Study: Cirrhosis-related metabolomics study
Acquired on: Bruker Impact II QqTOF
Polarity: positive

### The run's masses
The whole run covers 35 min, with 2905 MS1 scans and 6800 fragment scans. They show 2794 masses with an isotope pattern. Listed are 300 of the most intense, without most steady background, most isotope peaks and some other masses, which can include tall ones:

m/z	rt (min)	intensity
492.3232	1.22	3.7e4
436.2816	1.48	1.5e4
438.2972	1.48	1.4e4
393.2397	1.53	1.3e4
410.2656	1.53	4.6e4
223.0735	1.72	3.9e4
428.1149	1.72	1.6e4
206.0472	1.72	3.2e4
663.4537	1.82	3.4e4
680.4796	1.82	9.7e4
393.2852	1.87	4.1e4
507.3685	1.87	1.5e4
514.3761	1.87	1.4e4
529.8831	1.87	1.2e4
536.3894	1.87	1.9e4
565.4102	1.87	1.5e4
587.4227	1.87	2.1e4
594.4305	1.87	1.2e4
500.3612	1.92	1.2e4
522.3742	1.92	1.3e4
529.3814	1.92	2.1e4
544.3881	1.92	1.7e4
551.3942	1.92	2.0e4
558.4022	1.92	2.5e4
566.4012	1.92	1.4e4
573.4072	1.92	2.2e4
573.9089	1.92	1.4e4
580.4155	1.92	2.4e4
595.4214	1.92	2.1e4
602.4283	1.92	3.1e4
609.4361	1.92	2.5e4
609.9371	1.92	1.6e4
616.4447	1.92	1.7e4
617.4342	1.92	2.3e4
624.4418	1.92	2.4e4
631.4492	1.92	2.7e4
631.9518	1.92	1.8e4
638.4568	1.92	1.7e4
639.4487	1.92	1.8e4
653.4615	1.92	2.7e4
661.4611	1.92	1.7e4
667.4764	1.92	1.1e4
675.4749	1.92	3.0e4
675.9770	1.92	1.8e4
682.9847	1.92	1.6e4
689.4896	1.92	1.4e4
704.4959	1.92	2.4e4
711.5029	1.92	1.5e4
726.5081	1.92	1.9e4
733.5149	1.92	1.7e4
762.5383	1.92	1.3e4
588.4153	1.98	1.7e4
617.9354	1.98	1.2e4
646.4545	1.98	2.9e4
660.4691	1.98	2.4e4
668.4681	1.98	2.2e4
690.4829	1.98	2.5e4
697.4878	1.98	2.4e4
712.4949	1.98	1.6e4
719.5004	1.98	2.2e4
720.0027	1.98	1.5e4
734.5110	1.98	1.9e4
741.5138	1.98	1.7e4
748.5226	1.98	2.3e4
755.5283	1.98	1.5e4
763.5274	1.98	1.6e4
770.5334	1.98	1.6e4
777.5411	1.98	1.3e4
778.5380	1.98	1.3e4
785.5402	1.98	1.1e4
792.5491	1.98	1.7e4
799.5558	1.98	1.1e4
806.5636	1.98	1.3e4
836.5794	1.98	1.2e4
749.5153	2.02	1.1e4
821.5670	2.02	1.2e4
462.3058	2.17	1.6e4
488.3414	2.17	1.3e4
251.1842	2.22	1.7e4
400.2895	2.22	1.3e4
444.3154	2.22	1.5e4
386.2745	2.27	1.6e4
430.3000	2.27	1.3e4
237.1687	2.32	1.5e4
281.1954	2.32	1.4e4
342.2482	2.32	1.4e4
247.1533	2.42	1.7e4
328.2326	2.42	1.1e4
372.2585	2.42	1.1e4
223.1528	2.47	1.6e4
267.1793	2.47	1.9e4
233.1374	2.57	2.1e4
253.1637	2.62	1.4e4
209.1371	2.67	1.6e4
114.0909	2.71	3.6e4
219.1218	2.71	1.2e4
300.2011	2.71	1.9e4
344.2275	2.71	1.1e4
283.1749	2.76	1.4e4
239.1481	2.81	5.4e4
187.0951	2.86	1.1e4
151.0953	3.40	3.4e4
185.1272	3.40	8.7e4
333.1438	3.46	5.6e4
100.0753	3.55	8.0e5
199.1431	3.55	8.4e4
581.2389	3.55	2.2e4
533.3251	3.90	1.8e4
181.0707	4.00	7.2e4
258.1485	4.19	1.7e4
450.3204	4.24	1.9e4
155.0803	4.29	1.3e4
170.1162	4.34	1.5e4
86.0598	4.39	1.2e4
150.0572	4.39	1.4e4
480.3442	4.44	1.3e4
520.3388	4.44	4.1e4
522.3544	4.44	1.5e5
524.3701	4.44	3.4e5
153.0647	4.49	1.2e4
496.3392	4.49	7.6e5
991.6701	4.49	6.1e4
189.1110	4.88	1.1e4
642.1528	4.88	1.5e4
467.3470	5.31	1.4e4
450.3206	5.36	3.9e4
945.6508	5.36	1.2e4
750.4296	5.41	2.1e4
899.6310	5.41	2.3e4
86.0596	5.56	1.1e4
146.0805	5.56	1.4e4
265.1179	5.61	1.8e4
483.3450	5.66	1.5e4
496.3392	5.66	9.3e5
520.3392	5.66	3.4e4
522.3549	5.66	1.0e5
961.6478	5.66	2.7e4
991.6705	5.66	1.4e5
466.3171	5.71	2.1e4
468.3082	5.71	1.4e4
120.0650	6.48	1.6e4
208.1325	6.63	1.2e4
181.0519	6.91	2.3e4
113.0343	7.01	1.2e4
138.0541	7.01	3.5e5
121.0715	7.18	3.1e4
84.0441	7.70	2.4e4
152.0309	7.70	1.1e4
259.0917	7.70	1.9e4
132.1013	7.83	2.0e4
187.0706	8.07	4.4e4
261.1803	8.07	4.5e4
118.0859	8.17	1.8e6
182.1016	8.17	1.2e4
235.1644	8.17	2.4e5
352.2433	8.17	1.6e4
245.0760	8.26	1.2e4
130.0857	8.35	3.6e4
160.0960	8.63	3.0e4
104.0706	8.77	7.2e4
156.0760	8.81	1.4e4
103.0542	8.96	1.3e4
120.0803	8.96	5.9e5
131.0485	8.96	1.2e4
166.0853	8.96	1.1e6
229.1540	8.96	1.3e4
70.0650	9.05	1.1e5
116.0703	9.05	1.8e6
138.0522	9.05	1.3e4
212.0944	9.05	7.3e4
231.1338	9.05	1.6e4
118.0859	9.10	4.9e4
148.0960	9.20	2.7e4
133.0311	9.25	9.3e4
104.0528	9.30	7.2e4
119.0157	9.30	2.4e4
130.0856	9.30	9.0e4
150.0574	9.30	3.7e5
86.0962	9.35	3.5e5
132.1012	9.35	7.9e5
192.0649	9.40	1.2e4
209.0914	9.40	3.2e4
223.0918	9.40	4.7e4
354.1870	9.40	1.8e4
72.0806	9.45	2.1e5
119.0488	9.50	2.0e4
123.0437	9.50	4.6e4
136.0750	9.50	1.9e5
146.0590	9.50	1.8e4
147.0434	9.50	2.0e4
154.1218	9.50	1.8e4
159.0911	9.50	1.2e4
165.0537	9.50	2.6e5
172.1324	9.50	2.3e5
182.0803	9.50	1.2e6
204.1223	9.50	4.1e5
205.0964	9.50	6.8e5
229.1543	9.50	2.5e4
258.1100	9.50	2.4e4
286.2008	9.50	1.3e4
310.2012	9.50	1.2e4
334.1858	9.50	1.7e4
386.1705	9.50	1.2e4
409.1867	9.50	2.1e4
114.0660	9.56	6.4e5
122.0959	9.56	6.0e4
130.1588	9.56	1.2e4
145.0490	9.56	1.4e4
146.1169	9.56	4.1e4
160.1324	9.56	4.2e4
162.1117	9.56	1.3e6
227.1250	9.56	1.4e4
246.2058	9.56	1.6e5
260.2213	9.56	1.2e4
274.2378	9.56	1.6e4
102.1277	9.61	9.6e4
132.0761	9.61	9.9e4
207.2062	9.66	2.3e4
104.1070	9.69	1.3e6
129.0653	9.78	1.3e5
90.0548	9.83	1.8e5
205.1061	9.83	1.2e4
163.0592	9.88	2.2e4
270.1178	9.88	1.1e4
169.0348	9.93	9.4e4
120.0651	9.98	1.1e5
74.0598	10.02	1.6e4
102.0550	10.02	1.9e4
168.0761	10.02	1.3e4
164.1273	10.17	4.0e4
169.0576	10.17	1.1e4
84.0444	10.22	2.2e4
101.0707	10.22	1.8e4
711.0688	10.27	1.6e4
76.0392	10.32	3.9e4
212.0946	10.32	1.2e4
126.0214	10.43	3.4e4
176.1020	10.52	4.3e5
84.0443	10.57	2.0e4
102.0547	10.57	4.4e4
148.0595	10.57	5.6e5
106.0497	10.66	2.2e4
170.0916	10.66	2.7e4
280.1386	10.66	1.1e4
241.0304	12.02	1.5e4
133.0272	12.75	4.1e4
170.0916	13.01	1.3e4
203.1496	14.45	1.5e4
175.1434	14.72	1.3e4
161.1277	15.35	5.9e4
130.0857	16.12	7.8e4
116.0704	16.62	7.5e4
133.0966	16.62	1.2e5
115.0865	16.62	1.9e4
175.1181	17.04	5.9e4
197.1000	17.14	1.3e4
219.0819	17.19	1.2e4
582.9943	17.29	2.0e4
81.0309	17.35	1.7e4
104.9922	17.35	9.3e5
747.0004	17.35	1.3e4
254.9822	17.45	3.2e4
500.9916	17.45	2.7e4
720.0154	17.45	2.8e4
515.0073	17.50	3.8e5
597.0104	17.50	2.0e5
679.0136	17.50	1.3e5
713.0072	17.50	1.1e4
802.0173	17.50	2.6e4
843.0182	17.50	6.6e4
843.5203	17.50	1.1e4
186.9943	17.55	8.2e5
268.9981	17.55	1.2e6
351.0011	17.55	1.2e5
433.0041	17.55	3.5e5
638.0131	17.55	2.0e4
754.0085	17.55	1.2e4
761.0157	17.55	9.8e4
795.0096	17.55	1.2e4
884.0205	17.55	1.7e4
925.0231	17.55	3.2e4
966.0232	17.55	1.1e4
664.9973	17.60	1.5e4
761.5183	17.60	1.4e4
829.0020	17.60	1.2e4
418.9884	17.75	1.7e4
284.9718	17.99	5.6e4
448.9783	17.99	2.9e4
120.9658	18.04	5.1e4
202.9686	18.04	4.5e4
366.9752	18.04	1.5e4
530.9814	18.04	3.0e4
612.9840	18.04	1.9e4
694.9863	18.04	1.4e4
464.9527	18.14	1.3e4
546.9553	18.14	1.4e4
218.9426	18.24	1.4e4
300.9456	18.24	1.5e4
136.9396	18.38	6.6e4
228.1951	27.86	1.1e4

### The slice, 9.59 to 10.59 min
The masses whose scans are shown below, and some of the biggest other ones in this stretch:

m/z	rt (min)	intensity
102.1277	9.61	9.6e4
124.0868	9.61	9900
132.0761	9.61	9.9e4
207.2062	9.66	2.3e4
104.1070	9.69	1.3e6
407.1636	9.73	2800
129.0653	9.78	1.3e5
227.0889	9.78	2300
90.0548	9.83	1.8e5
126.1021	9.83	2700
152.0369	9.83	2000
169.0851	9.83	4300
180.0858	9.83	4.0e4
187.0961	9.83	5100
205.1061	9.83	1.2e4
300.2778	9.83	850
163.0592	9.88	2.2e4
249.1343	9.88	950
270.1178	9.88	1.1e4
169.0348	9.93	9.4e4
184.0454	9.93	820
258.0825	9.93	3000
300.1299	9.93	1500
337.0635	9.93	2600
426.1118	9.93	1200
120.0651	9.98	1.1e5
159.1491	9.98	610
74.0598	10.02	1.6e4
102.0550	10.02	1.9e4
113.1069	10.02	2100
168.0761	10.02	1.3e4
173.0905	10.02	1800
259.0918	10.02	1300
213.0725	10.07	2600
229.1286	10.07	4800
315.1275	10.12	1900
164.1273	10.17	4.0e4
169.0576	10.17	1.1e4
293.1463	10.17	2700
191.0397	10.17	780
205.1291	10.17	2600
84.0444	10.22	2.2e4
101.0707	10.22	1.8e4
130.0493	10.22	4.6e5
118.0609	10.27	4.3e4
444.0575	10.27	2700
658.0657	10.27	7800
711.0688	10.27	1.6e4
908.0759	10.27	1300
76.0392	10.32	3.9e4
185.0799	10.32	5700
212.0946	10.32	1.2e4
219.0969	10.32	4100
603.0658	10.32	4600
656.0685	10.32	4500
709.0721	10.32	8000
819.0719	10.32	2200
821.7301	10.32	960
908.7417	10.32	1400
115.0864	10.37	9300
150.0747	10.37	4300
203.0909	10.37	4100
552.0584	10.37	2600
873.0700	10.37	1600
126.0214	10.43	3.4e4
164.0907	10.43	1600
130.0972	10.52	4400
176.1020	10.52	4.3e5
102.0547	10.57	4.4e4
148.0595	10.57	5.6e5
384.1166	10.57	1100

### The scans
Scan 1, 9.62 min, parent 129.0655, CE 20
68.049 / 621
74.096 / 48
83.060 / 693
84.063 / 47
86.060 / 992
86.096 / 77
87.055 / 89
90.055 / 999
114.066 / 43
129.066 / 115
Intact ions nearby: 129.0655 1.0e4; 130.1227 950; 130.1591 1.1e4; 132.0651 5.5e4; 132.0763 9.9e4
Ion C5H9N2O2+, likely [M+H]+ of C5H8N2O2; structure open. Confidence 0.83.
Peaks:
  129.066 = C5H9N2O2+ precursor
  90.055 = C3H8NO2+ (C2HN lost)
  87.055 = C3H7N2O+ (C2H2O lost)
  86.060 = C4H8NO+ (HNCO lost)
  83.060 = C4H7N2+ (CH2O2 lost)
  68.049 = C4H6N+ (CH3NO2 lost)
Structure candidates for C5H8N2O2 [M+H]+, most likely first:
  0.07 2-Amino-4-cyanobutanoic acid, N#CCCC(N)C(=O)O
  0.04 3-methyl-4,5-dihydro-1H-pyrazole-5-carboxylic acid, CC1=NNC(C(=O)O)C1
  0.04 1,4,5,6-tetrahydropyridazine-6-carboxylic acid, O=C(O)C1CCC=NN1
  0.85 other

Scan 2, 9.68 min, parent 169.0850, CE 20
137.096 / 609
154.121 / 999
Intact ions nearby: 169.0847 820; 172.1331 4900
The ion is C9H13O3+. This ion alone may not settle the call. Some main peaks are unassigned, so the spectrum may be mixed.

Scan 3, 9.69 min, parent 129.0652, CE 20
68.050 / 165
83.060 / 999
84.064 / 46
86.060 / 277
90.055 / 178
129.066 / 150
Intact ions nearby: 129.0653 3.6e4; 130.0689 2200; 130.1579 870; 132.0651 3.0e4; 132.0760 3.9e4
Ion C5H9N2O2+, likely [M+H]+ of C5H8N2O2; structure open. Confidence 0.83.
Peaks:
  129.066 = C5H9N2O2+ precursor
  90.055 = C3H8NO2+ (C2HN lost)
  86.060 = C4H8NO+ (HNCO lost)
  83.060 = C4H7N2+ (CH2O2 lost)
  68.050 = C4H6N+ (CH3NO2 lost)
Structure candidates for C5H8N2O2 [M+H]+, most likely first:
  0.07 2-Amino-4-cyanobutanoic acid, N#CCCC(N)C(=O)O
  0.04 3-methyl-4,5-dihydro-1H-pyrazole-5-carboxylic acid, CC1=NNC(C(=O)O)C1
  0.04 1,4,5,6-tetrahydropyridazine-6-carboxylic acid, O=C(O)C1CCC=NN1
  0.85 other

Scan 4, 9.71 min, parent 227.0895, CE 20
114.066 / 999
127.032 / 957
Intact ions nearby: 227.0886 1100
Ion C9H16NaO5+, likely [M+Na]+ of C9H16O5; structure open. This ion alone may not settle the call. Confidence 0.87.

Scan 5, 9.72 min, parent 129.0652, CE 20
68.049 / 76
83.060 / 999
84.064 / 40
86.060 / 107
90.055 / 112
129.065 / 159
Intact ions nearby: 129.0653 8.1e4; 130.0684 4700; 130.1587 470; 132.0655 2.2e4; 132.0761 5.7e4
Ion C5H9N2O2+, likely [M+H]+ of C5H8N2O2; structure open. Confidence 0.82. Class: Carboxylic acids and derivatives.
Peaks:
  129.065 = C5H9N2O2+ precursor
  90.055 = C3H8NO2+ (C2HN lost)
  86.060 = C4H8NO+ (HNCO lost)
  83.060 = C4H7N2+ (CH2O2 lost)
  68.049 = C4H6N+ (CH3NO2 lost)
Structure candidates for C5H8N2O2 [M+H]+, most likely first:
  0.07 2-Amino-4-cyanobutanoic acid, N#CCCC(N)C(=O)O
  0.04 3-methyl-4,5-dihydro-1H-pyrazole-5-carboxylic acid, CC1=NNC(C(=O)O)C1
  0.04 1,4,5,6-tetrahydropyridazine-6-carboxylic acid, O=C(O)C1CCC=NN1
  0.85 other

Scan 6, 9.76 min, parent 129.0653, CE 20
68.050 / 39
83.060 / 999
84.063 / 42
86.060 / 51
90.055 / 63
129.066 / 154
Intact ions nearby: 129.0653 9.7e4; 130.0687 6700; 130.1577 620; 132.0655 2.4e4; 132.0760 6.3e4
The ion is C5H9N2O2+. Confidence 1.00. Class: Carboxylic acids and derivatives.
Peaks:
  129.066 = C5H9N2O2+ precursor
  90.055 = C3H8NO2+ (C2HN lost)
  86.060 = C4H8NO+ (HNCO lost)
  83.060 = C4H7N2+ (CH2O2 lost)

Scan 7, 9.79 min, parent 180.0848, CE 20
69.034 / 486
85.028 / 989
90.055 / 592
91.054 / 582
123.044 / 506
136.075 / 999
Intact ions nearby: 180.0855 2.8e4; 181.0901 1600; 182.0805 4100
The ion is C6H14NO5+. Some main peaks are unassigned, so the spectrum may be mixed.

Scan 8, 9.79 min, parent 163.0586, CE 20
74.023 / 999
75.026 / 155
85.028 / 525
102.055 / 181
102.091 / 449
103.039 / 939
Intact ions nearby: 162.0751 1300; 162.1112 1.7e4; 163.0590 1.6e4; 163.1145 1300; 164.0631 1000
Tentative composition C6H11O5+. This ion alone may not settle the call.

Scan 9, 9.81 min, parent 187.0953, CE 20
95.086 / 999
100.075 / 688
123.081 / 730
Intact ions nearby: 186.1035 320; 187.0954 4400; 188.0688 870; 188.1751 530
Ion C9H15O4+, likely [M+H]+ of C9H14O4; structure open. A better scan would help confirm this. Confidence 0.88.
Peaks:
  123.081 = C8H11O+ (CH2O2 + H2O lost)
  95.086 = C7H11+ (C2H4O4 lost)

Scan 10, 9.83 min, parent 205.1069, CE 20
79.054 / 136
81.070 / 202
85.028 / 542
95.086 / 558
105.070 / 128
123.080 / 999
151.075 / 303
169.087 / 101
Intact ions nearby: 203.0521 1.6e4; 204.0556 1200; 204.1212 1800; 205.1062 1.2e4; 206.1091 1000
Appears at about the same time as scan 4, and together they fit one molecule, C9H16O5, as [M+Na]+ there and [M+H]+ here. That would make the ion C9H17O5+.
Peaks:
  169.087 = C9H13O3+ (2 H2O lost)
  151.075 = C9H11O2+ (3 H2O lost)
  123.080 = C8H11O+
  105.070 = C8H9+
  95.086 = C7H11+
  85.028 = C4H5O2+
  81.070 = C6H9+
  79.054 = C6H7+
Structure candidates for C9H16O5 [M+H]+, most likely first:
  0.13 4-hydroxynonanedioic acid, O=C(O)CCCCC(O)CCC(=O)O
  0.07 3-hydroxynonanedioic acid, O=C(O)CCCCCC(O)CC(=O)O (in silico)
  0.06 2-hydroxynonanedioic acid, O=C(O)CCCCCCC(O)C(=O)O
  0.74 other

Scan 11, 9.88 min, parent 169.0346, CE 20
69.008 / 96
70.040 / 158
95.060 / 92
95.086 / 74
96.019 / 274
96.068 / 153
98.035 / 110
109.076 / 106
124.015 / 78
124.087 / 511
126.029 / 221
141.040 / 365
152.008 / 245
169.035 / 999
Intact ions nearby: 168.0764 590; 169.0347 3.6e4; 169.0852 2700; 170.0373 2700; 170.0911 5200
The ion is C5H5N4O3+. Confidence 1.00.
Peaks:
  169.035 = C5H5N4O3+ precursor
  141.040 = C4H5N4O2+ (CO lost)
  126.029 = C4H4N3O2+ (HNCO lost)
  124.015 = C4H2N3O2+ (CH3NO lost)
  98.035 = C3H4N3O+ (C2HNO2 lost)
  96.019 = C3H2N3O+ (C2H3NO2 lost)
  69.008 = C2HN2O+

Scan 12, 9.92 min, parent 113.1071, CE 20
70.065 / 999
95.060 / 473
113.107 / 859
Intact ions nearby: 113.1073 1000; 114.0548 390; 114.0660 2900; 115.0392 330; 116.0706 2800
The ion is C6H13N2+. Confidence 0.99.
Peaks:
  113.107 = C6H13N2+ precursor
  70.065 = C4H8N+ (C2H5N lost)

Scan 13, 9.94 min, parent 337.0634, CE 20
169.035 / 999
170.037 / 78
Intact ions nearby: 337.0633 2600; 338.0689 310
The ion is C10H9N8O6+. Confidence 0.96.
Peaks:
  169.035 = C5H5N4O3+

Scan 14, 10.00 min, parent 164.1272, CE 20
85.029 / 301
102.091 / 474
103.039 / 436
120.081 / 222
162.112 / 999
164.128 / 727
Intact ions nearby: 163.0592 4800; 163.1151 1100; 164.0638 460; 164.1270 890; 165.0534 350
Tentative composition C7H18NO3+. A better scan would help confirm this.

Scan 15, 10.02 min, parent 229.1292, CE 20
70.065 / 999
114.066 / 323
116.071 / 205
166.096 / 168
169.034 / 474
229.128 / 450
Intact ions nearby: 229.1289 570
[M+H]+ of C9H16N4O3; best candidate, uncertain: CC1NC(=NCCCC(N)C(=O)O)N=C1O. Confidence 0.51. Class: Carboxylic acids and derivatives.
Peaks:
  229.128 = C9H17N4O3+ precursor
  166.096 = C8H12N3O+ (CH5NO2 lost)
  116.071 = C5H10NO2+
  114.066 = C4H8N3O+
  70.065 = C4H8N+
Structure candidates for C9H16N4O3 [M+H]+, most likely first:
  0.51 CC1NC(=NCCCC(N)C(=O)O)N=C1O
  0.04 CC1N=C(NC(CCCN)C(=O)O)NC1=O
  0.45 other

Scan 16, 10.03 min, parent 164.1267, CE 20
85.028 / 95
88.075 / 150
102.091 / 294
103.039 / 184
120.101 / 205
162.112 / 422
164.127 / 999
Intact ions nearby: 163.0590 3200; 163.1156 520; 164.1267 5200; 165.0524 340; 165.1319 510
Tentative composition C7H18NO3+. Confidence 0.82. Class: Organonitrogen compounds. A better scan would help confirm this.
Peaks:
  164.127 = C7H18NO3+ precursor
  120.101 = C5H14NO2+ (C2H4O lost)
  102.091 = C5H12NO+ (C2H6O2 lost)
  88.075 = C4H10NO+ (C3H8O2 lost)
  85.028 = C4H5O2+

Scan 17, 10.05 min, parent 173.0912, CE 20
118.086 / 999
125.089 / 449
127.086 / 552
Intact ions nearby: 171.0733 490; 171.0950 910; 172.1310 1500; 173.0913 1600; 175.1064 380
Tentative composition C7H13N2O3+. Confidence 0.64.
Peaks:
  127.086 = C6H11N2O+ (CH2O2 lost)
  118.086 = C5H12NO2+ (C2HNO lost)

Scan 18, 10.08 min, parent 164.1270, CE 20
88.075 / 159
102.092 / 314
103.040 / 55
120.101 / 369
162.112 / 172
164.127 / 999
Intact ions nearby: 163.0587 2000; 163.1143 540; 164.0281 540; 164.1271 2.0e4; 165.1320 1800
[M]+ of C7H18NO3; best candidate, uncertain: tris(2-hydroxyethyl)-methylazanium, C[N+](CCO)(CCO)CCO. Confidence 0.64. Class: Organonitrogen compounds. A better scan would help confirm this.
Peaks:
  164.127 = C7H18NO3+ precursor
  120.101 = C5H14NO2+ (C2H4O lost)
  102.092 = C5H12NO+ (C2H6O2 lost)
  88.075 = C4H10NO+ (C3H8O2 lost)
Structure candidates for C7H18NO3 [M]+, most likely first:
  0.64 tris(2-hydroxyethyl)-methylazanium, C[N+](CCO)(CCO)CCO
  0.36 other

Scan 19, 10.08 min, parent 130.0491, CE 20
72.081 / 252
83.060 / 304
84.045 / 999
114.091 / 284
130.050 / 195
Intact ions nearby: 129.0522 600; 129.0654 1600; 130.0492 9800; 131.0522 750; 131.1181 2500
The ion is C5H8NO3+. Confidence 0.92.
Peaks:
  130.050 = C5H8NO3+ precursor
  84.045 = C4H6NO+ (CH2O2 lost)
Structure candidates for C5H7NO3 [M+H]+, most likely first:
  0.22 Pyroglutamic acid, O=C1CCC(C(=O)O)N1
  0.78 other

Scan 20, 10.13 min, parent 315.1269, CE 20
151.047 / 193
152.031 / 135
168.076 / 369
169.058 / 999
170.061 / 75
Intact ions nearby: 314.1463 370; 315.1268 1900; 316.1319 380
The ion is C10H20N4NaO6+. Confidence 0.96.

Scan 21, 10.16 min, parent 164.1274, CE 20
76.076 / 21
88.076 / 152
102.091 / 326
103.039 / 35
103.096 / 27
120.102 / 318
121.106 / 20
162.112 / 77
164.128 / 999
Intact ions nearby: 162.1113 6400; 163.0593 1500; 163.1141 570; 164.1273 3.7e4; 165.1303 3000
[M]+ of C7H18NO3; best candidate, uncertain: tris(2-hydroxyethyl)-methylazanium, C[N+](CCO)(CCO)CCO. Confidence 0.69. Class: Organonitrogen compounds.
Peaks:
  164.128 = C7H18NO3+ precursor
  120.102 = C5H14NO2+ (C2H4O lost)
  102.091 = C5H12NO+ (C2H6O2 lost)
  88.076 = C4H10NO+ (C3H8O2 lost)
  76.076 = C3H10NO+ (C4H8O2 lost)
Structure candidates for C7H18NO3 [M]+, most likely first:
  0.69 tris(2-hydroxyethyl)-methylazanium, C[N+](CCO)(CCO)CCO
  0.31 other

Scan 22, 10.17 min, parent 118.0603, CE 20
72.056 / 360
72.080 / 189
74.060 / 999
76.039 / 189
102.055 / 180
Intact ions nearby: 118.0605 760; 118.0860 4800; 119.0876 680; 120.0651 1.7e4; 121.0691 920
Ion C3H8N3O2+, likely [M+H]+ of C3H7N3O2; structure open. The spectrum may be mixed.

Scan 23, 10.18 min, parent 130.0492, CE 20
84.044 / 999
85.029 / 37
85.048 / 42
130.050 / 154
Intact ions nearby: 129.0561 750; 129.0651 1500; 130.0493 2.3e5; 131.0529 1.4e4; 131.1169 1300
The ion is C5H8NO3+. This ion alone may not settle the call. Confidence 0.95.
Peaks:
  130.050 = C5H8NO3+ precursor
  84.044 = C4H6NO+ (CH2O2 lost)

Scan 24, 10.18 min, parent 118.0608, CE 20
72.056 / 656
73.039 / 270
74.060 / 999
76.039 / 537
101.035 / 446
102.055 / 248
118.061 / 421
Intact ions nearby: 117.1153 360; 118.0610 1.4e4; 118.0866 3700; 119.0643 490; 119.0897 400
Ion C3H8N3O2+, likely [M+H]+ of C3H7N3O2; structure open. Confidence 1.00. Class: Carboxylic acids and derivatives.
Peaks:
  118.061 = C3H8N3O2+ precursor
  101.035 = C3H5N2O2+ (NH3 lost)
  76.039 = C2H6NO2+ (CH2N2 lost)
  73.039 = C2H5N2O+ (CH3NO lost)

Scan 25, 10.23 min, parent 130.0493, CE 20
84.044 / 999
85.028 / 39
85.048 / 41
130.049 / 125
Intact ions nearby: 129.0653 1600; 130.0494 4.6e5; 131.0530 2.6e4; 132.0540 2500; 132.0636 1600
The ion is C5H8NO3+. This ion alone may not settle the call. Confidence 0.96.
Peaks:
  130.049 = C5H8NO3+ precursor
  84.044 = C4H6NO+ (CH2O2 lost)

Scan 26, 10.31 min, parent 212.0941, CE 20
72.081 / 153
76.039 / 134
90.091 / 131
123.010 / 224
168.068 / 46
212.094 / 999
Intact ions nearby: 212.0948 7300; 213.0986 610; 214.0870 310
The ion is C7H18NO4S+. Confidence 1.00. Class: Organic sulfonic acids and derivatives.
Peaks:
  212.094 = C7H18NO4S+ precursor
  168.068 = C5H14NO3S+ (C2H4O lost)
  123.010 = C3H7O3S+ (C4H11NO lost)
  90.091 = C4H12NO+
  76.039 = C2H6NO2+
  72.081 = C4H10N+

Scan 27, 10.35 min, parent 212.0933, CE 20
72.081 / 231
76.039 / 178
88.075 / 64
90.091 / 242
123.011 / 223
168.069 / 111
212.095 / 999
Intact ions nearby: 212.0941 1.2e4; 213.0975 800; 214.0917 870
The ion is C7H18NO4S+. Confidence 1.00.
Peaks:
  212.095 = C7H18NO4S+ precursor
  168.069 = C5H14NO3S+ (C2H4O lost)
  123.011 = C3H7O3S+ (C4H11NO lost)
  90.091 = C4H12NO+
  88.075 = C4H10NO+
  76.039 = C2H6NO2+
  72.081 = C4H10N+

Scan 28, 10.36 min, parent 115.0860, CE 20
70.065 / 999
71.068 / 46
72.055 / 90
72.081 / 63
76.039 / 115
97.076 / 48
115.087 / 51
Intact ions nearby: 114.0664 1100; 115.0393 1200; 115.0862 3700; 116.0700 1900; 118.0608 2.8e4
The ion is C5H11N2O+. Confidence 1.00.
Peaks:
  115.087 = C5H11N2O+ precursor
  97.076 = C5H9N2+ (H2O lost)
  72.081 = C4H10N+ (HNCO lost)
  70.065 = C4H8N+ (CH3NO lost)
Structure candidates, most likely first:
  0.34 3-aminopiperidin-2-one, NC1CCCNC1=O as [M+H]+
  0.28 Ornithine, NCCCC(N)C(=O)O as [M+H-H2O]+
  0.07 prolinamide, NC(=O)C1CCCN1 as [M+H]+
  0.31 other

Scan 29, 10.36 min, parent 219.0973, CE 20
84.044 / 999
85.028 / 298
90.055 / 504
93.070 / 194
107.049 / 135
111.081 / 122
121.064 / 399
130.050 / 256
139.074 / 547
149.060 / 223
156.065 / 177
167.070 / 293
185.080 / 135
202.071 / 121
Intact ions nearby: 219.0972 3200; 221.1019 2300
Ion C8H15N2O5+, likely [M+H]+ of C8H14N2O5; structure open. Confidence 0.99.
Peaks:
  202.071 = C8H12NO5+ (NH3 lost)
  156.065 = C7H10NO3+ (CH5NO2 lost)
  130.050 = C5H8NO3+ (C3H7NO2 lost)
  111.081 = C7H11O+
  107.049 = C7H7O+
  93.070 = C7H9+
  90.055 = C3H8NO2+
  85.028 = C4H5O2+
  84.044 = C4H6NO+
Structure candidates for C8H14N2O5 [M+H]+, most likely first:
  0.32 CC(NC(=O)CCC(N)C(=O)O)C(=O)O
  0.68 other

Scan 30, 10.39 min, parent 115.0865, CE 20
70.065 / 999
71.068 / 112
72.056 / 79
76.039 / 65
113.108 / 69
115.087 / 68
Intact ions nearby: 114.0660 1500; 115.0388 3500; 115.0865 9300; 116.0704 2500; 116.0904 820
The ion is C5H11N2O+. May be an in-source fragment. Confidence 1.00.
Peaks:
  115.087 = C5H11N2O+ precursor
  70.065 = C4H8N+ (CH3NO lost)

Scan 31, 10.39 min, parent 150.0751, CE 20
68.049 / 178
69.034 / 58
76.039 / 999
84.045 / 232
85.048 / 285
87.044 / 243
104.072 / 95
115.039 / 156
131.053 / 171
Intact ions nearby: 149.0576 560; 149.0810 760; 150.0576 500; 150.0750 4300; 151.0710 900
Ion C5H12NO4+, likely [M+H]+ of C5H11NO4; structure open. Confidence 0.78.
Peaks:
  115.039 = C5H7O3+ (H2O + NH3 lost)
  104.072 = C4H10NO2+ (CH2O2 lost)
  87.044 = C4H7O2+ (CH5NO2 lost)
  84.045 = C4H6NO+
  76.039 = C2H6NO2+ (C3H6O2 lost)
  69.034 = C4H5O+
  68.049 = C4H6N+
Structure candidates for C5H11NO4 [M+H]+, most likely first:
  0.41 2-[[(2R)-1,1-dihydroxypropan-2-yl]amino]acetic acid, CC(NCC(=O)O)C(O)O
  0.08 1,3-dihydroxypropan-2-yl 2-aminoacetate, NCC(=O)OC(CO)CO
  0.04 2-amino-4,4-dihydroxy-3-methylbutanoic acid, CC(C(O)O)C(N)C(=O)O
  0.47 other

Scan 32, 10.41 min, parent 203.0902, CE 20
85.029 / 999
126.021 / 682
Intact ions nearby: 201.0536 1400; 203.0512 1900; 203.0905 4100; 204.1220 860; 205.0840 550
Tentative composition C9H15O5+. This ion alone may not settle the call. Confidence 0.68.
Peaks:
  85.029 = C4H5O2+

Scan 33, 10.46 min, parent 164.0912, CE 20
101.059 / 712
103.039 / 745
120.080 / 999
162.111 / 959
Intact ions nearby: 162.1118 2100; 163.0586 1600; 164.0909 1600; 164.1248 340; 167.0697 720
Tentative composition C6H14NO4+. Some main peaks are unassigned, so the spectrum may be mixed.

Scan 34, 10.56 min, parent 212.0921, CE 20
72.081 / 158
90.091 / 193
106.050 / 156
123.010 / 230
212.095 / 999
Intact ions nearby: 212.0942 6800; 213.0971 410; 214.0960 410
Tentative composition C7H18NO4S+. Confidence 0.66.
Peaks:
  212.095 = C7H18NO4S+ precursor
  123.010 = C3H7O3S+ (C4H11NO lost)
  106.050 = C3H8NO3+
  90.091 = C4H12NO+
  72.081 = C4H10N+
Structure candidates for C7H17NO4S [M+H]+, most likely first:
  0.16 C[N+](C)(CCO)CCCS(=O)(=O)[O-]
  0.84 other

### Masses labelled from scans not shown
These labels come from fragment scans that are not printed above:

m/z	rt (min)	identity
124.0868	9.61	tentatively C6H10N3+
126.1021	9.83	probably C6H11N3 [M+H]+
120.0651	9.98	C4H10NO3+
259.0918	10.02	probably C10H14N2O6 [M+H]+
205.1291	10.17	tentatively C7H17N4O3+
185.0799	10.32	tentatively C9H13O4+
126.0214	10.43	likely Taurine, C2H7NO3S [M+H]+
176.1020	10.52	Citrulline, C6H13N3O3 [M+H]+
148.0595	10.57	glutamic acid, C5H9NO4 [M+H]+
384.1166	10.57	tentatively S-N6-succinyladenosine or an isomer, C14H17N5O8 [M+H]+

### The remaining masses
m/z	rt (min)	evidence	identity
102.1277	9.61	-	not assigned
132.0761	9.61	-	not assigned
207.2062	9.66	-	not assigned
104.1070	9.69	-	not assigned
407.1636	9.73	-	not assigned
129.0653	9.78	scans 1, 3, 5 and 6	probably C5H8N2O2 [M+H]+
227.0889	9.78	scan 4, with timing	probably [M+Na]+ of the molecule that gives 205.1061 (C9H16O5)
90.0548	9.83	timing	probably an in-source fragment of the molecule that gives 129.0653 (C5H8N2O2)
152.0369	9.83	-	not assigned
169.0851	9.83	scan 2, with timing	C9H13O3+, probably an in-source fragment of the molecule that gives 205.1061 (C9H16O5)
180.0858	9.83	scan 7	probably C6H14NO5+ (the spectrum may be mixed)
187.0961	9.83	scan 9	probably C9H14O4 [M+H]+
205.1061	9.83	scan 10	probably C9H16O5 [M+H]+
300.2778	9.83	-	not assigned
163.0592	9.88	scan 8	tentatively C6H11O5+
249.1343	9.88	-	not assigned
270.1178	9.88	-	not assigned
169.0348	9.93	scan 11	C5H5N4O3+
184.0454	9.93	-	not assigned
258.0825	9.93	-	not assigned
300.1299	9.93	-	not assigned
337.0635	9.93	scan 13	C10H9N8O6+
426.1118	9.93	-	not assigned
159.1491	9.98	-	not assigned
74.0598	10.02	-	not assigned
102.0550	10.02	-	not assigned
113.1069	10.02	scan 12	C6H13N2+
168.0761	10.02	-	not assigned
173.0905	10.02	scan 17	tentatively C7H13N2O3+
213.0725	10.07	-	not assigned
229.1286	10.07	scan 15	tentatively CC1NC(=NCCCC(N)C(=O)O)N=C1O, C9H16N4O3 [M+H]+
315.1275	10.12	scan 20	C10H20N4NaO6+
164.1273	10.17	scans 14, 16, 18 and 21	tentatively tris(2-hydroxyethyl)-methylazanium, C7H18NO3 [M]+, usually a lab contaminant
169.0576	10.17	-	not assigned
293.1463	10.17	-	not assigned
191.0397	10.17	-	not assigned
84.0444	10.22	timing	probably an in-source fragment of the molecule that gives 130.0493 (C5H8NO3+)
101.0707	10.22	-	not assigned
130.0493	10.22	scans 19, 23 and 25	C5H8NO3+
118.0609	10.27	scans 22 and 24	probably C3H7N3O2 [M+H]+ (the spectrum may be mixed)
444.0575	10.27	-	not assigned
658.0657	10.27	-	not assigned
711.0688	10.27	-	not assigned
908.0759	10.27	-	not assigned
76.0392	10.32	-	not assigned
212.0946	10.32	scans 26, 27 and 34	C7H18NO4S+
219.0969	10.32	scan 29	probably C8H14N2O5 [M+H]+
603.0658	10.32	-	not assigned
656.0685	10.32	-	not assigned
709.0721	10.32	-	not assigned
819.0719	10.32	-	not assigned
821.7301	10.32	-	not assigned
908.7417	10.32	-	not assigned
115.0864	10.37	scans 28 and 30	C5H11N2O+
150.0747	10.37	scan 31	probably C5H11NO4 [M+H]+
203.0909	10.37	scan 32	tentatively C9H15O5+
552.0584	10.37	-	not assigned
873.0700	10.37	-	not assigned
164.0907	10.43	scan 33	tentatively C6H14NO4+ (the spectrum may be mixed)
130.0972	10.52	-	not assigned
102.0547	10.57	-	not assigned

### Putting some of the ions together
- At 9.78 min, 2 masses probably come from one molecule, C5H8N2O2: 129.0653 [M+H]+ and 90.0548 fragment.
- At 9.83 min, 3 masses probably come from one molecule, C9H16O5: 205.1061 [M+H]+, 227.0889 [M+Na]+ and 169.0851 fragment.